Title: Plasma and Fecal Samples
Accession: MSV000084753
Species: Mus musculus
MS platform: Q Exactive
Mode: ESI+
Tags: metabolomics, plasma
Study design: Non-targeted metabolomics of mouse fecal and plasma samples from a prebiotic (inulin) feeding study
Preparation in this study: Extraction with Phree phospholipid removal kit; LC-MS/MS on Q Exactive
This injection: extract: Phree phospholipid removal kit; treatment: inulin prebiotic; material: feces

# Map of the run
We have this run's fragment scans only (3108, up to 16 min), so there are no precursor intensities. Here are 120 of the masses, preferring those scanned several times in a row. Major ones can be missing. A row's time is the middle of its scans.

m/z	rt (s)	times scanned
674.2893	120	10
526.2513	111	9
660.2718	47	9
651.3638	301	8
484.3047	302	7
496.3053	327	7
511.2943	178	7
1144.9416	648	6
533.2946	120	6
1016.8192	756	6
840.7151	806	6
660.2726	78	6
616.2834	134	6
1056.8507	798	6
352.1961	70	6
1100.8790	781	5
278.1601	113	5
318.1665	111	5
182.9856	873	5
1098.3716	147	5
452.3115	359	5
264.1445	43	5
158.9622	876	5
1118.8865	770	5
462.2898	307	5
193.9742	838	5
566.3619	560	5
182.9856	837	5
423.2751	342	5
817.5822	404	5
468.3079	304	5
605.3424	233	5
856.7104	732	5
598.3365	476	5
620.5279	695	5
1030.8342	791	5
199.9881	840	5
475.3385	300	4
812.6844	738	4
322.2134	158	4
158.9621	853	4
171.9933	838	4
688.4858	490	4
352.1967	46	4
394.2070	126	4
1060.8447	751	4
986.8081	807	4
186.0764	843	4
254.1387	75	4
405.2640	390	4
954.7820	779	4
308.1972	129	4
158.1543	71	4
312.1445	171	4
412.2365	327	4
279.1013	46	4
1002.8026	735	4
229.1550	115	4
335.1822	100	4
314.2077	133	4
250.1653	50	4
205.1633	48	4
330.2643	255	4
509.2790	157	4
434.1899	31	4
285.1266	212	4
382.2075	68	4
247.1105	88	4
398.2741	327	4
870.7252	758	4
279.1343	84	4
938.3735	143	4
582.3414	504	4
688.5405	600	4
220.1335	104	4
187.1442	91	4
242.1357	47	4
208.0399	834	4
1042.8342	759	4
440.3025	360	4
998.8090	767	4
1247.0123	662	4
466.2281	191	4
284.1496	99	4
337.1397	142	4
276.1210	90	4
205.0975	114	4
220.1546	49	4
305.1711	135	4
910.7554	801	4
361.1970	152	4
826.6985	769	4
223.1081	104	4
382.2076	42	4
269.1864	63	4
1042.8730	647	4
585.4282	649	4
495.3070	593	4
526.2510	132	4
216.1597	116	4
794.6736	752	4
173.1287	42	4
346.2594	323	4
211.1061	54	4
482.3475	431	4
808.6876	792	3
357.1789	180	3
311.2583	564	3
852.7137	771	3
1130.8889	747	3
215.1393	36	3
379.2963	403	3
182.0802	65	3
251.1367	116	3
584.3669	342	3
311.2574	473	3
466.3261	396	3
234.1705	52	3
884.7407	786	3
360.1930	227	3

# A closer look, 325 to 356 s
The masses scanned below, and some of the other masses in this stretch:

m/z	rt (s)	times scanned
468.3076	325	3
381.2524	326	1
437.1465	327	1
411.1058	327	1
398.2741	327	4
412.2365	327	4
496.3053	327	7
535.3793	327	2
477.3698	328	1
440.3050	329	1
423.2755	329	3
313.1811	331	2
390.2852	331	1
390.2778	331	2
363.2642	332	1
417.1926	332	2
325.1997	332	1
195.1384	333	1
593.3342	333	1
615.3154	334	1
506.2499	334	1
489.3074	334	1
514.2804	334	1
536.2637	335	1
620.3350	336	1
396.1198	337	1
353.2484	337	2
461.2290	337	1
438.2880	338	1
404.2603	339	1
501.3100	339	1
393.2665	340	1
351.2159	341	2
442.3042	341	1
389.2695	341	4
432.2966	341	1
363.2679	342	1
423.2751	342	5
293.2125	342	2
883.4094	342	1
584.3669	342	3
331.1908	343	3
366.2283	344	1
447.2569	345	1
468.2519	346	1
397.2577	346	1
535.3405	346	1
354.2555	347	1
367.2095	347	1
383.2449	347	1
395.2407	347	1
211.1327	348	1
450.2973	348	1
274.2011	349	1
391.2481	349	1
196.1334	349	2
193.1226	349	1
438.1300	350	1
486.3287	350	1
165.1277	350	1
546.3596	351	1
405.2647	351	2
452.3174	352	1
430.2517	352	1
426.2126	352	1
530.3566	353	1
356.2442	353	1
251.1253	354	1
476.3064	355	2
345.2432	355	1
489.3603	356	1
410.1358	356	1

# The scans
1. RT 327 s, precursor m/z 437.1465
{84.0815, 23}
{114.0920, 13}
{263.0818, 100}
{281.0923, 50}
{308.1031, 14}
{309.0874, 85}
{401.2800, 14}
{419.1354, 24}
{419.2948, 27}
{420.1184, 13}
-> Losses from the precursor: H2O to 419.1354, C5H7NO3 to 308.1031. Ranked ion formulas (unconfirmed): C22H21N4O6+ 0.76. The first would be C22H20N4O6 as [M+H]+. Under C22H21N4O6+: fragments: 420.1184 C22H18N3O6+, 419.1354 C22H19N4O5+, 309.0874 C17H13N2O4+, 308.1031 C17H14N3O3+, 281.0923 C16H13N2O3+, 263.0818 C16H11N2O2+, 114.0920 C6H12NO+, 84.0815 C5H10N+.

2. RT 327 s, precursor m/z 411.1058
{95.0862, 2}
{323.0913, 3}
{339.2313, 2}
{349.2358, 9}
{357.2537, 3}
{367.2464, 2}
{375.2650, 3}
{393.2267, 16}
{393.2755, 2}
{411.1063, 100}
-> Fragments with one fitting formula: 95.0862 C7H11+.

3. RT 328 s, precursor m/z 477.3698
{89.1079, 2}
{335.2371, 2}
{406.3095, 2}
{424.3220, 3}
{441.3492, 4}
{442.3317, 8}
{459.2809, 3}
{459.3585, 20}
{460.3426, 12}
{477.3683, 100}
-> Ion C28H49N2O4+, likely [M+H]+ of C28H48N2O4; structure open. Confidence 0.82. Class: Steroids and steroid derivatives.
Fragment ions:
89.1079: C4H13N2+
406.3095: C28H40NO+
424.3220: C28H42NO2+ (2 H2O + NH3 lost)
441.3492: C28H45N2O2+ (2 H2O lost)
442.3317: C28H44NO3+ (H2O + NH3 lost)
459.3585: C28H47N2O3+ (H2O lost)
460.3426: C28H46NO4+ (NH3 lost)
477.3683: C28H49N2O4+ precursor
Ranked candidates for C28H48N2O4 [M+H]+:
CC(CCC(=O)NCCCCN)C1CCC2C3C(=O)CC4CC(O)CCC4(C)C3CC(O)C12C (in silico): 15%
CC(CCC(=O)NCCCCN)C1CCC2C3C(=O)C(O)C4CC(O)CCC4(C)C3CCC12C (in silico): 4%
none of these: 81%

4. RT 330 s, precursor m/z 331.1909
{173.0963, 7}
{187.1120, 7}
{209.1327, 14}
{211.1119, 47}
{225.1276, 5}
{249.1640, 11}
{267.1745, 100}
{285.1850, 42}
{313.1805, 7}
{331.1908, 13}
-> Tentatively 15-Hydroxy-7-oxodehydroabietic acid, CC(C)(O)c1ccc2c(c1)C(=O)CC1C(C)(C(=O)O)CCCC21C or a related isomer (C20H26O4, [M+H]+). Confidence 0.67. Class: Prenol lipids.
Fragment ions:
173.0963: C12H13O+
187.1120: C13H15O+
209.1327: C16H17+
211.1119: C15H15O+
225.1276: C16H17O+
249.1640: C19H21+
267.1745: C19H23O+ (CH2O2 + H2O lost)
285.1850: C19H25O2+ (CH2O2 lost)
313.1805: C20H25O3+ (H2O lost)
331.1908: C20H27O4+ precursor
Ranked candidates for C20H26O4 [M+H]+:
15-Hydroxy-7-oxodehydroabietic acid, CC(C)(O)c1ccc2c(c1)C(=O)CC1C(C)(C(=O)O)CCCC21C: 24%
C=C(CO)c1ccc2c(c1)C(O)CC1C(C)(C(=O)O)CCCC21C: 12%
none of these: 64%

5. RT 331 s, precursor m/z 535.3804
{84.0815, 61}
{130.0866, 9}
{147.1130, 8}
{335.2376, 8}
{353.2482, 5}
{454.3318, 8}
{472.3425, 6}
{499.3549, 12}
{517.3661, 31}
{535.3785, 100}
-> Fragments with one fitting formula: 147.1130 C6H15N2O2+, 130.0866 C6H12NO2+, 84.0815 C5H10N+. Commonly read as 84.0815 (lysine or pipecolate immonium), though other structures fit.

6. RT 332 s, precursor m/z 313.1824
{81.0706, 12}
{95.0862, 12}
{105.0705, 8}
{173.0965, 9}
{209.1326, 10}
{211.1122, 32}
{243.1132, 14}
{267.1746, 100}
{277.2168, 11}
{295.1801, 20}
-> Fragments with one fitting formula: 105.0705 C8H9+, 95.0862 C7H11+, 81.0706 C6H9+.

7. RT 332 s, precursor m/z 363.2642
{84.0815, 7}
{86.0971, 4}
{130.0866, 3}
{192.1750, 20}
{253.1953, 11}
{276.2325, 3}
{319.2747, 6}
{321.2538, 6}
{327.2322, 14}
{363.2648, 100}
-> Tentative composition C21H35N2O3+. A better scan would help confirm this. Confidence 0.70.
Fragment ions:
84.0815: C5H10N+
86.0971: C5H12N+
130.0866: C6H12NO2+
192.1750: C13H22N+
253.1953: C19H25+
276.2325: C18H30NO+ (C3H5NO2 lost)
319.2747: C20H35N2O+ (CO2 lost)
321.2538: C19H33N2O2+ (C2H2O lost)
363.2648: C21H35N2O3+ precursor

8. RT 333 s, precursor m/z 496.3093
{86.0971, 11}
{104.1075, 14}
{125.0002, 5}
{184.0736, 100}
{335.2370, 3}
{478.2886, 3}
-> Fragments with one fitting formula: 104.1075 C5H14NO+, 86.0971 C5H12N+.

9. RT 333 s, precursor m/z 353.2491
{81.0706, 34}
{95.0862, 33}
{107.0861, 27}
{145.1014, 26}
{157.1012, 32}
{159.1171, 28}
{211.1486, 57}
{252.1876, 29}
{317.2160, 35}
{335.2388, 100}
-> Tentative composition C24H33O2+. Confidence 0.78.
Fragment ions:
81.0706: C6H9+
95.0862: C7H11+
107.0861: C8H11+
145.1014: C11H13+
157.1012: C12H13+
159.1171: C12H15+
211.1486: C16H19+
252.1876: C19H24+•
335.2388: C24H31O+ (H2O lost)

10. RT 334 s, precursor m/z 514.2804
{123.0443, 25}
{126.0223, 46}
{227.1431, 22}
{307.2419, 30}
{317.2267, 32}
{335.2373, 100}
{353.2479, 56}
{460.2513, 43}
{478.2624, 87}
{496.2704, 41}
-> Ion C26H44NO7S+, likely [M+H]+ of C26H43NO7S; structure open. Confidence 0.89. Class: Steroids and steroid derivatives.
Fragment ions:
123.0443: C7H7O2+
126.0223: C2H8NO3S+
227.1431: C16H19O+
307.2419: C23H31+
317.2267: C24H29+
335.2373: C24H31O+
353.2479: C24H33O2+
460.2513: C26H38NO4S+ (3 H2O lost)
478.2624: C26H40NO5S+ (2 H2O lost)
Ranked candidates for C26H43NO7S [M+H]+:
7-oxo-taurodeoxycholate, CC(CCC(=O)NCCS(=O)(=O)O)C1CCC2C3C(=O)CC4CC(O)CCC4(C)C3CC(O)C12C: 7%
CC(CCC(=O)NCCS(=O)(=O)O)C1CCC2C3C(=O)C(O)C4CC(O)CCC4(C)C3CCC12C (in silico): 6%
none of these: 87%

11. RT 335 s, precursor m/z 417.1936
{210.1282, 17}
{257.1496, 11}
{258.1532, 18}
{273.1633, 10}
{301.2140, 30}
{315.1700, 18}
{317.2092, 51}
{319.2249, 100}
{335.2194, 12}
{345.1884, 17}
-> Tentative composition C18H34NaO7S+. A better scan would help confirm this. Confidence 0.71.
Fragment ions:
319.2249: C18H32NaO3+ (H2O4S lost)
335.2194: C18H32NaO4+ (H2O3S lost)
345.1884: C15H30NaO7+ (C3H4S lost)

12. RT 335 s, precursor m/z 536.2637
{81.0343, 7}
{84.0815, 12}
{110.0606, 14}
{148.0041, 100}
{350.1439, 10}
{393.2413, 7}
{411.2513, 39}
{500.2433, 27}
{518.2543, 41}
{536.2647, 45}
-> Comes out with scan 10, and the two masses fit one molecule, C26H43NO7S, as [M+H]+ there and [M+Na]+ here. That would make the ion C26H43NNaO7S+.
Fragment ions:
81.0343: C5H5O+
84.0815: C5H10N+
110.0606: C6H8NO+
350.1439: C18H24NO4S+
411.2513: C24H36NaO4+
518.2543: C26H41NNaO6S+ (H2O lost)
536.2647: C26H43NNaO7S+ precursor

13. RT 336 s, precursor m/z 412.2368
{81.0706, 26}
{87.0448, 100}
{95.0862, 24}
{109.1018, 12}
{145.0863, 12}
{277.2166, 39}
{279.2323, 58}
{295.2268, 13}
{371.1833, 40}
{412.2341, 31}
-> Tentative composition C18H38NO7S+. Confidence 0.50.
Fragment ions:
81.0706: C6H9+
87.0448: C4H7O2+
95.0862: C7H11+
109.1018: C8H13+
145.0863: C7H13O3+
412.2341: C18H38NO7S+ precursor

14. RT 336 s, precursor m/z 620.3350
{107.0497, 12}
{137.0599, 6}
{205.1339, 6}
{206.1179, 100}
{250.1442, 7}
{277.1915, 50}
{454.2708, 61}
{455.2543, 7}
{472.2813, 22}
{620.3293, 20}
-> Ion C35H46N3O7+, likely [M+H]+ of C35H45N3O7; structure open. Confidence 0.71.
Fragment ions:
107.0497: C7H7O+
137.0599: C8H9O2+
205.1339: C12H17N2O+
206.1179: C12H16NO2+
250.1442: C14H20NO3+
277.1915: C16H25N2O2+
454.2708: C26H36N3O4+
455.2543: C26H35N2O5+
472.2813: C26H38N3O5+
620.3293: C35H46N3O7+ precursor
Ranked candidates for C35H45N3O7 [M+H]+:
COc1cc(CCC(=O)NCCCCN(CCCNC(=O)CCc2ccc(O)cc2)C(=O)CCc2ccc(O)cc2)ccc1O (in silico): 11%
COc1cc(CCC(=O)N(CCCCNC(=O)CCc2ccc(O)cc2)CCCNC(=O)CCc2ccc(O)cc2)ccc1O (in silico): 3%
none of these: 86%

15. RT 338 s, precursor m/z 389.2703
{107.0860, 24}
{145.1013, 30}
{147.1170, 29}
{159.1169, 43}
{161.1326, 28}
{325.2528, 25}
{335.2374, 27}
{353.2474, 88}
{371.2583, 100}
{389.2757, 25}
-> Ion formula C24H37O4+; adduct and structure open. Confidence 0.91. Class: Steroids and steroid derivatives. A better scan would help confirm this.
Fragment ions:
107.0860: C8H11+
145.1013: C11H13+
147.1170: C11H15+
159.1169: C12H15+
161.1326: C12H17+
325.2528: C23H33O+ (CH2O2 + H2O lost)
335.2374: C24H31O+ (3 H2O lost)
353.2474: C24H33O2+ (2 H2O lost)
371.2583: C24H35O3+ (H2O lost)

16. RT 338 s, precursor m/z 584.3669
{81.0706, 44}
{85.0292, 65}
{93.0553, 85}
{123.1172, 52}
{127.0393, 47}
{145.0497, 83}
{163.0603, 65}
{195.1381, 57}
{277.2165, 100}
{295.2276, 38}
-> Ion C27H54NO12+, likely [M+NH4]+ of C27H50O12; structure open. Confidence 0.74.
Fragment ions:
81.0706: C6H9+
85.0292: C4H5O2+
93.0553: C3H9O3+
123.1172: C9H15+
127.0393: C6H7O3+
145.0497: C6H9O4+
163.0603: C6H11O5+
195.1381: C12H19O2+
277.2165: C18H29O2+
295.2276: C18H31O3+

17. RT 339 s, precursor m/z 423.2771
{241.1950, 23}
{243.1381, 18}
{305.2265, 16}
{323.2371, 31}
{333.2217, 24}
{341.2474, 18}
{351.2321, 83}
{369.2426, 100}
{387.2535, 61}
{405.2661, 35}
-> Ion C24H39O6+, likely [M+H]+ of C24H38O6; structure open. Confidence 0.87. Class: Steroids and steroid derivatives.
Fragment ions:
241.1950: C18H25+
305.2265: C23H29+
323.2371: C23H31O+
333.2217: C24H29O+
341.2474: C23H33O2+
351.2321: C24H31O2+
369.2426: C24H33O3+ (3 H2O lost)
387.2535: C24H35O4+ (2 H2O lost)
405.2661: C24H37O5+ (H2O lost)
Ranked candidates for C24H38O6 [M+H]+:
CC(CCC(=O)O)C1CCC2C3C(O)CC4CC(O)CCC4(C)C3C(=O)C(O)C12C: 17%
CC(CCC(=O)O)C1CCC2C3C(=O)C(O)C4CC(O)CCC4(C)C3CC(O)C12C: 13%
none of these: 70%

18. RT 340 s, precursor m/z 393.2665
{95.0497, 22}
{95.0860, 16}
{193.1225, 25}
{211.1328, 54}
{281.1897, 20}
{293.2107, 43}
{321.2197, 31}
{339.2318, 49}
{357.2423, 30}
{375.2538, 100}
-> Fragments with one fitting formula: 95.0860 C7H11+, 95.0497 C6H7O+.

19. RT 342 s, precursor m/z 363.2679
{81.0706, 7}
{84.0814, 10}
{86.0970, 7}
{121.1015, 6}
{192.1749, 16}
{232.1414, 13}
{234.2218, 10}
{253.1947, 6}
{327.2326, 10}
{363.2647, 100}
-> Fragments with one fitting formula: 121.1015 C9H13+, 86.0970 C5H12N+, 84.0814 C5H10N+, 81.0706 C6H9+. Commonly read as 86.0970 (leucine or isoleucine immonium), 84.0814 (lysine or pipecolate immonium), though other structures fit.

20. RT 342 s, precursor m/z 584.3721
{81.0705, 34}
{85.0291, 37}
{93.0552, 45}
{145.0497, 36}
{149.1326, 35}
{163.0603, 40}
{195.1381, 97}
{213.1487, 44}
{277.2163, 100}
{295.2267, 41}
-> Ranked ion formulas (unconfirmed): C31H55NO7P+ 0.53. The first would be C31H54NO7P as [M+H]+. Under C31H55NO7P+: fragments: 295.2267 C18H31O3+, 277.2163 C18H29O2+, 213.1487 C12H21O3+, 195.1381 C12H19O2+, 149.1326 C11H17+, 145.0497 C6H9O4+, 93.0552 C3H9O3+, 85.0291 C4H5O2+, 81.0705 C6H9+.

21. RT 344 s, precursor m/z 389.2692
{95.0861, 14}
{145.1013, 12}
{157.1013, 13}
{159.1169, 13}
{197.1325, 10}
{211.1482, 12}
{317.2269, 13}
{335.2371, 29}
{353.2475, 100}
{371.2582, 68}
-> Ion formula C24H37O4+; adduct and structure open. Confidence 0.98. Class: Steroids and steroid derivatives. A better scan would help confirm this.
Fragment ions:
95.0861: C7H11+
145.1013: C11H13+
157.1013: C12H13+
159.1169: C12H15+
197.1325: C15H17+
211.1482: C16H19+
317.2269: C24H29+
335.2371: C24H31O+ (3 H2O lost)
353.2475: C24H33O2+ (2 H2O lost)
371.2582: C24H35O3+ (H2O lost)

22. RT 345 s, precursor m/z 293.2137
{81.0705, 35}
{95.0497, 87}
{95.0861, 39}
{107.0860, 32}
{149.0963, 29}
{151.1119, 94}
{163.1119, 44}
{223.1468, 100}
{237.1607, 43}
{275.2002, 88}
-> Fragments with one fitting formula: 95.0861 C7H11+, 81.0705 C6H9+.

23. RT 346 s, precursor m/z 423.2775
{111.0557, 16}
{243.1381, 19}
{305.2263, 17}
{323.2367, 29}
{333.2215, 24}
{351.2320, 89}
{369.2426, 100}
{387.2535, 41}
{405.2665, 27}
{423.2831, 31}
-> Losses from the precursor: H2O to 405.2665. Fragments with one fitting formula: 111.0557 C5H7N2O+.

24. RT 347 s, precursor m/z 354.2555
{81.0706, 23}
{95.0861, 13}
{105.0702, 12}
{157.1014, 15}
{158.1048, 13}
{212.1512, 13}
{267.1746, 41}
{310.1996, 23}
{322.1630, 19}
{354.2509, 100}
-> Fragments with one fitting formula: 157.1014 C12H13+, 105.0702 C8H9+, 95.0861 C7H11+, 81.0706 C6H9+.

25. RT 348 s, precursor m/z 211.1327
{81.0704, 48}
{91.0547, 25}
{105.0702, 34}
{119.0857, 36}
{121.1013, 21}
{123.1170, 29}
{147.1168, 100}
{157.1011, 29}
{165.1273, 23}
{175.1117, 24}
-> Tentatively the lipid FA 12:2;O2 (C12H20O4, [M+H-H2O]+). Confidence 0.50.
Fragment ions:
81.0704: C6H9+
91.0547: C7H7+
105.0702: C8H9+
119.0857: C9H11+ (C3H8O3 lost)
121.1013: C9H13+ (C3H6O3 lost)
123.1170: C9H15+ (C3H4O3 lost)
147.1168: C11H15+ (CH2O2 + H2O lost)
157.1011: C12H13+ (3 H2O lost)
165.1273: C11H17O+ (CH2O2 lost)
175.1117: C12H15O+ (2 H2O lost)

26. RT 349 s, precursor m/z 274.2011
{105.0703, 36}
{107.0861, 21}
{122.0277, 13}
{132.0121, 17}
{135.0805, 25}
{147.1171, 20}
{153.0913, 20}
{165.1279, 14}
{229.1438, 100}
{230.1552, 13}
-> Tentative composition C14H28NO4+. A better scan would help confirm this. Confidence 0.79.
Fragment ions:
105.0703: C8H9+
107.0861: C8H11+
135.0805: C9H11O+
147.1171: C11H15+
165.1279: C11H17O+
229.1438: C12H21O4+ (C2H7N lost)

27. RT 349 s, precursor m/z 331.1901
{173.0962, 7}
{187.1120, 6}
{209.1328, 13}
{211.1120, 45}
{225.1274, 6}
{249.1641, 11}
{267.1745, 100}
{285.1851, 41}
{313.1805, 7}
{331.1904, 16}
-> Tentatively 15-Hydroxy-7-oxodehydroabietic acid, CC(C)(O)c1ccc2c(c1)C(=O)CC1C(C)(C(=O)O)CCCC21C or a related isomer (C20H26O4, [M+H]+). Confidence 0.67. Class: Prenol lipids.
Fragment ions:
173.0962: C12H13O+
187.1120: C13H15O+
209.1328: C16H17+
211.1120: C15H15O+
225.1274: C16H17O+
249.1641: C19H21+
267.1745: C19H23O+ (CH2O2 + H2O lost)
285.1851: C19H25O2+ (CH2O2 lost)
313.1805: C20H25O3+ (H2O lost)
331.1904: C20H27O4+ precursor
Ranked candidates for C20H26O4 [M+H]+:
15-Hydroxy-7-oxodehydroabietic acid, CC(C)(O)c1ccc2c(c1)C(=O)CC1C(C)(C(=O)O)CCCC21C: 24%
C=C(CO)c1ccc2c(c1)C(O)CC1C(C)(C(=O)O)CCCC21C: 12%
none of these: 64%

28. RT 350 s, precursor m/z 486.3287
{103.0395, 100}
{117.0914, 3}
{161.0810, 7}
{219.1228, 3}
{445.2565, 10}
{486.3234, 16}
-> Fragments with one fitting formula: 103.0395 C4H7O3+. Ranked ion formulas (unconfirmed): C22H48NO10+ 0.22.

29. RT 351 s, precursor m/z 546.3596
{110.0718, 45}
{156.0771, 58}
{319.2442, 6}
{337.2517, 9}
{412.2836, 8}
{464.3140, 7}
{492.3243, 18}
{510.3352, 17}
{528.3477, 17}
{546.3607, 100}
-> Fragments with one fitting formula: 156.0771 C6H10N3O2+.

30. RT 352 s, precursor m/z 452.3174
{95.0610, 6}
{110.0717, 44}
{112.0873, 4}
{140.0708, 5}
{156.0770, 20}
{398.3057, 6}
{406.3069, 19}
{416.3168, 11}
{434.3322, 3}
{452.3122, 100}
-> Fragments with one fitting formula: 156.0770 C6H10N3O2+, 140.0708 C7H10NO2+, 95.0610 C5H7N2+.

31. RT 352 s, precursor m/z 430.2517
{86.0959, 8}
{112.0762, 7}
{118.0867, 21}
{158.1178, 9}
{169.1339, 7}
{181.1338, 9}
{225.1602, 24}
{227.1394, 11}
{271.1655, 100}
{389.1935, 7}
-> Fragments with one fitting formula: 169.1339 C9H17N2O+, 158.1178 C8H16NO2+, 118.0867 C5H12NO2+, 112.0762 C6H10NO+, 86.0959 C5H12N+.

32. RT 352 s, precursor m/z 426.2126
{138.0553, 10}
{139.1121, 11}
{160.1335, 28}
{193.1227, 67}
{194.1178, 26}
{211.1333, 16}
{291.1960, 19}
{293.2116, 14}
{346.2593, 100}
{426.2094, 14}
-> Tentative composition C21H32NO8+. The call may need more than this one scan. Confidence 0.57.
Fragment ions:
139.1121: C9H15O+
160.1335: C8H18NO2+
193.1227: C12H17O2+
194.1178: C11H16NO2+
211.1333: C12H19O3+
291.1960: C18H27O3+
293.2116: C18H29O3+
426.2094: C21H32NO8+ precursor

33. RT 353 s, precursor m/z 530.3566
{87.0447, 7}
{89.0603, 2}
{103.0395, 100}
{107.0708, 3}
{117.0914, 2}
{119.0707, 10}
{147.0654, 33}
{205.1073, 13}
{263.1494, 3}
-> Fragments with one fitting formula: 119.0707 C5H11O3+, 103.0395 C4H7O3+, 87.0447 C4H7O2+. Ranked ion formulas (unconfirmed): C26H54NNaO6P+ 0.10.

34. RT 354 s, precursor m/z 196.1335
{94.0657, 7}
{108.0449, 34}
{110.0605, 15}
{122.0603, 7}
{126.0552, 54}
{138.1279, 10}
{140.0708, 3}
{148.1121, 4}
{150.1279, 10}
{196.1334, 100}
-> Ion formula C11H18NO2+; adduct and structure open. Confidence 1.00.
Fragment ions:
94.0657: C6H8N+
108.0449: C6H6NO+ (C5H12O lost)
110.0605: C6H8NO+ (C5H10O lost)
122.0603: C7H8NO+ (C4H10O lost)
126.0552: C6H8NO2+ (C5H10 lost)
138.1279: C9H16N+ (C2H2O2 lost)
140.0708: C7H10NO2+ (C4H8 lost)
148.1121: C10H14N+ (CH4O2 lost)
150.1279: C10H16N+ (CH2O2 lost)
196.1334: C11H18NO2+ precursor

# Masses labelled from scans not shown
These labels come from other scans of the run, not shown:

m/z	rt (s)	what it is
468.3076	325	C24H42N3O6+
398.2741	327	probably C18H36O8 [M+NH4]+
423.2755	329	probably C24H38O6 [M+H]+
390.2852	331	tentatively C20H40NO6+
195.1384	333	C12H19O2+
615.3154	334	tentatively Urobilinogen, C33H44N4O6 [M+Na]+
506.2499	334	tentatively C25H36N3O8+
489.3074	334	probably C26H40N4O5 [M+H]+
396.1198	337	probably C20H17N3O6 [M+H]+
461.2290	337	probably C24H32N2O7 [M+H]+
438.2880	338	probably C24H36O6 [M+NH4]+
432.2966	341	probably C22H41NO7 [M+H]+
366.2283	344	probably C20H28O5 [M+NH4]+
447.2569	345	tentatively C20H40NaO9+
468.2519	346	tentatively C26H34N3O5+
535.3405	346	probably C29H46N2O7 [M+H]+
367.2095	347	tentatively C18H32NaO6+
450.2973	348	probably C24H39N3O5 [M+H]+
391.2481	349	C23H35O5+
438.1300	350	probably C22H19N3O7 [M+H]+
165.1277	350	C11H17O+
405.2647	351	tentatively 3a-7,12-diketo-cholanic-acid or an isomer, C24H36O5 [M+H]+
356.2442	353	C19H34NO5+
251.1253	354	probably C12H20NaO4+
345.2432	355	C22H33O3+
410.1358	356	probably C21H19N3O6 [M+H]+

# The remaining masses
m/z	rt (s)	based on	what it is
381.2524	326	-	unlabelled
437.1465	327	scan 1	unlabelled
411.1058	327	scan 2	unlabelled
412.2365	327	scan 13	tentatively C18H38NO7S+
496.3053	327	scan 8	unlabelled
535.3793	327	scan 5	unlabelled
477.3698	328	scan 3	probably C28H48N2O4 [M+H]+
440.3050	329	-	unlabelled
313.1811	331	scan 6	unlabelled
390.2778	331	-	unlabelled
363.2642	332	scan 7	tentatively C21H35N2O3+
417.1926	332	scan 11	tentatively C18H34NaO7S+
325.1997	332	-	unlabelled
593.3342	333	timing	probably [M+H]+ of the molecule that gives 615.3154 (tentatively Urobilinogen)
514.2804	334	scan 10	probably C26H43NO7S [M+H]+
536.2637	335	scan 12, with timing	probably [M+Na]+ of the molecule that gives 514.2804 (C26H43NO7S)
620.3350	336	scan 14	probably C35H45N3O7 [M+H]+
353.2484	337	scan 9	tentatively C24H33O2+
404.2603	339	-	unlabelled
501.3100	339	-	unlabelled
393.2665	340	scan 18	unlabelled
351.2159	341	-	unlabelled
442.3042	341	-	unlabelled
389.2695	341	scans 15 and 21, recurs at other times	probably C24H37O4+ (perhaps background, or a peak's tail)
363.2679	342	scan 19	unlabelled
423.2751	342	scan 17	probably C24H38O6 [M+H]+
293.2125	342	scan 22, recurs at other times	unlabelled (perhaps background, or a peak's tail)
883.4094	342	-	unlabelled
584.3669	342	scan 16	probably C27H50O12 [M+NH4]+
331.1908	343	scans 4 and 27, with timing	tentatively 15-Hydroxy-7-oxodehydroabietic acid or an isomer, C20H26O4 [M+H]+, though it may just be [M+H-H2O]+ of the molecule that gives 366.2283 (C20H28O5)
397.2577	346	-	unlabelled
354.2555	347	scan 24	unlabelled
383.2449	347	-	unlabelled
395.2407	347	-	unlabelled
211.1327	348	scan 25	tentatively FA 12:2;O2, C12H20O4 [M+H-H2O]+
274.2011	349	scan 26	tentatively C14H28NO4+
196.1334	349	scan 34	C11H18NO2+
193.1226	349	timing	probably [M+H-2H2O]+ of the molecule that gives 211.1327 (tentatively FA 12:2;O2)
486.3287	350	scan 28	unlabelled
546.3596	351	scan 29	unlabelled
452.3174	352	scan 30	unlabelled
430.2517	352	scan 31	unlabelled
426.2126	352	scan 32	tentatively C21H32NO8+
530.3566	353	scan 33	unlabelled
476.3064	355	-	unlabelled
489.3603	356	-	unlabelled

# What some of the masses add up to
- At 334 s, 2 masses probably come from one molecule, tentatively Urobilinogen (C33H44N4O6): 615.3154 [M+Na]+ and 593.3342 [M+H]+.
- At 334 s, 2 masses probably come from one molecule, C26H43NO7S: 514.2804 [M+H]+ and 536.2637 [M+Na]+.
- At 348 s, 2 masses probably come from one molecule, tentatively FA 12:2;O2 (C12H20O4): 211.1327 [M+H-H2O]+ and 193.1226 [M+H-2H2O]+.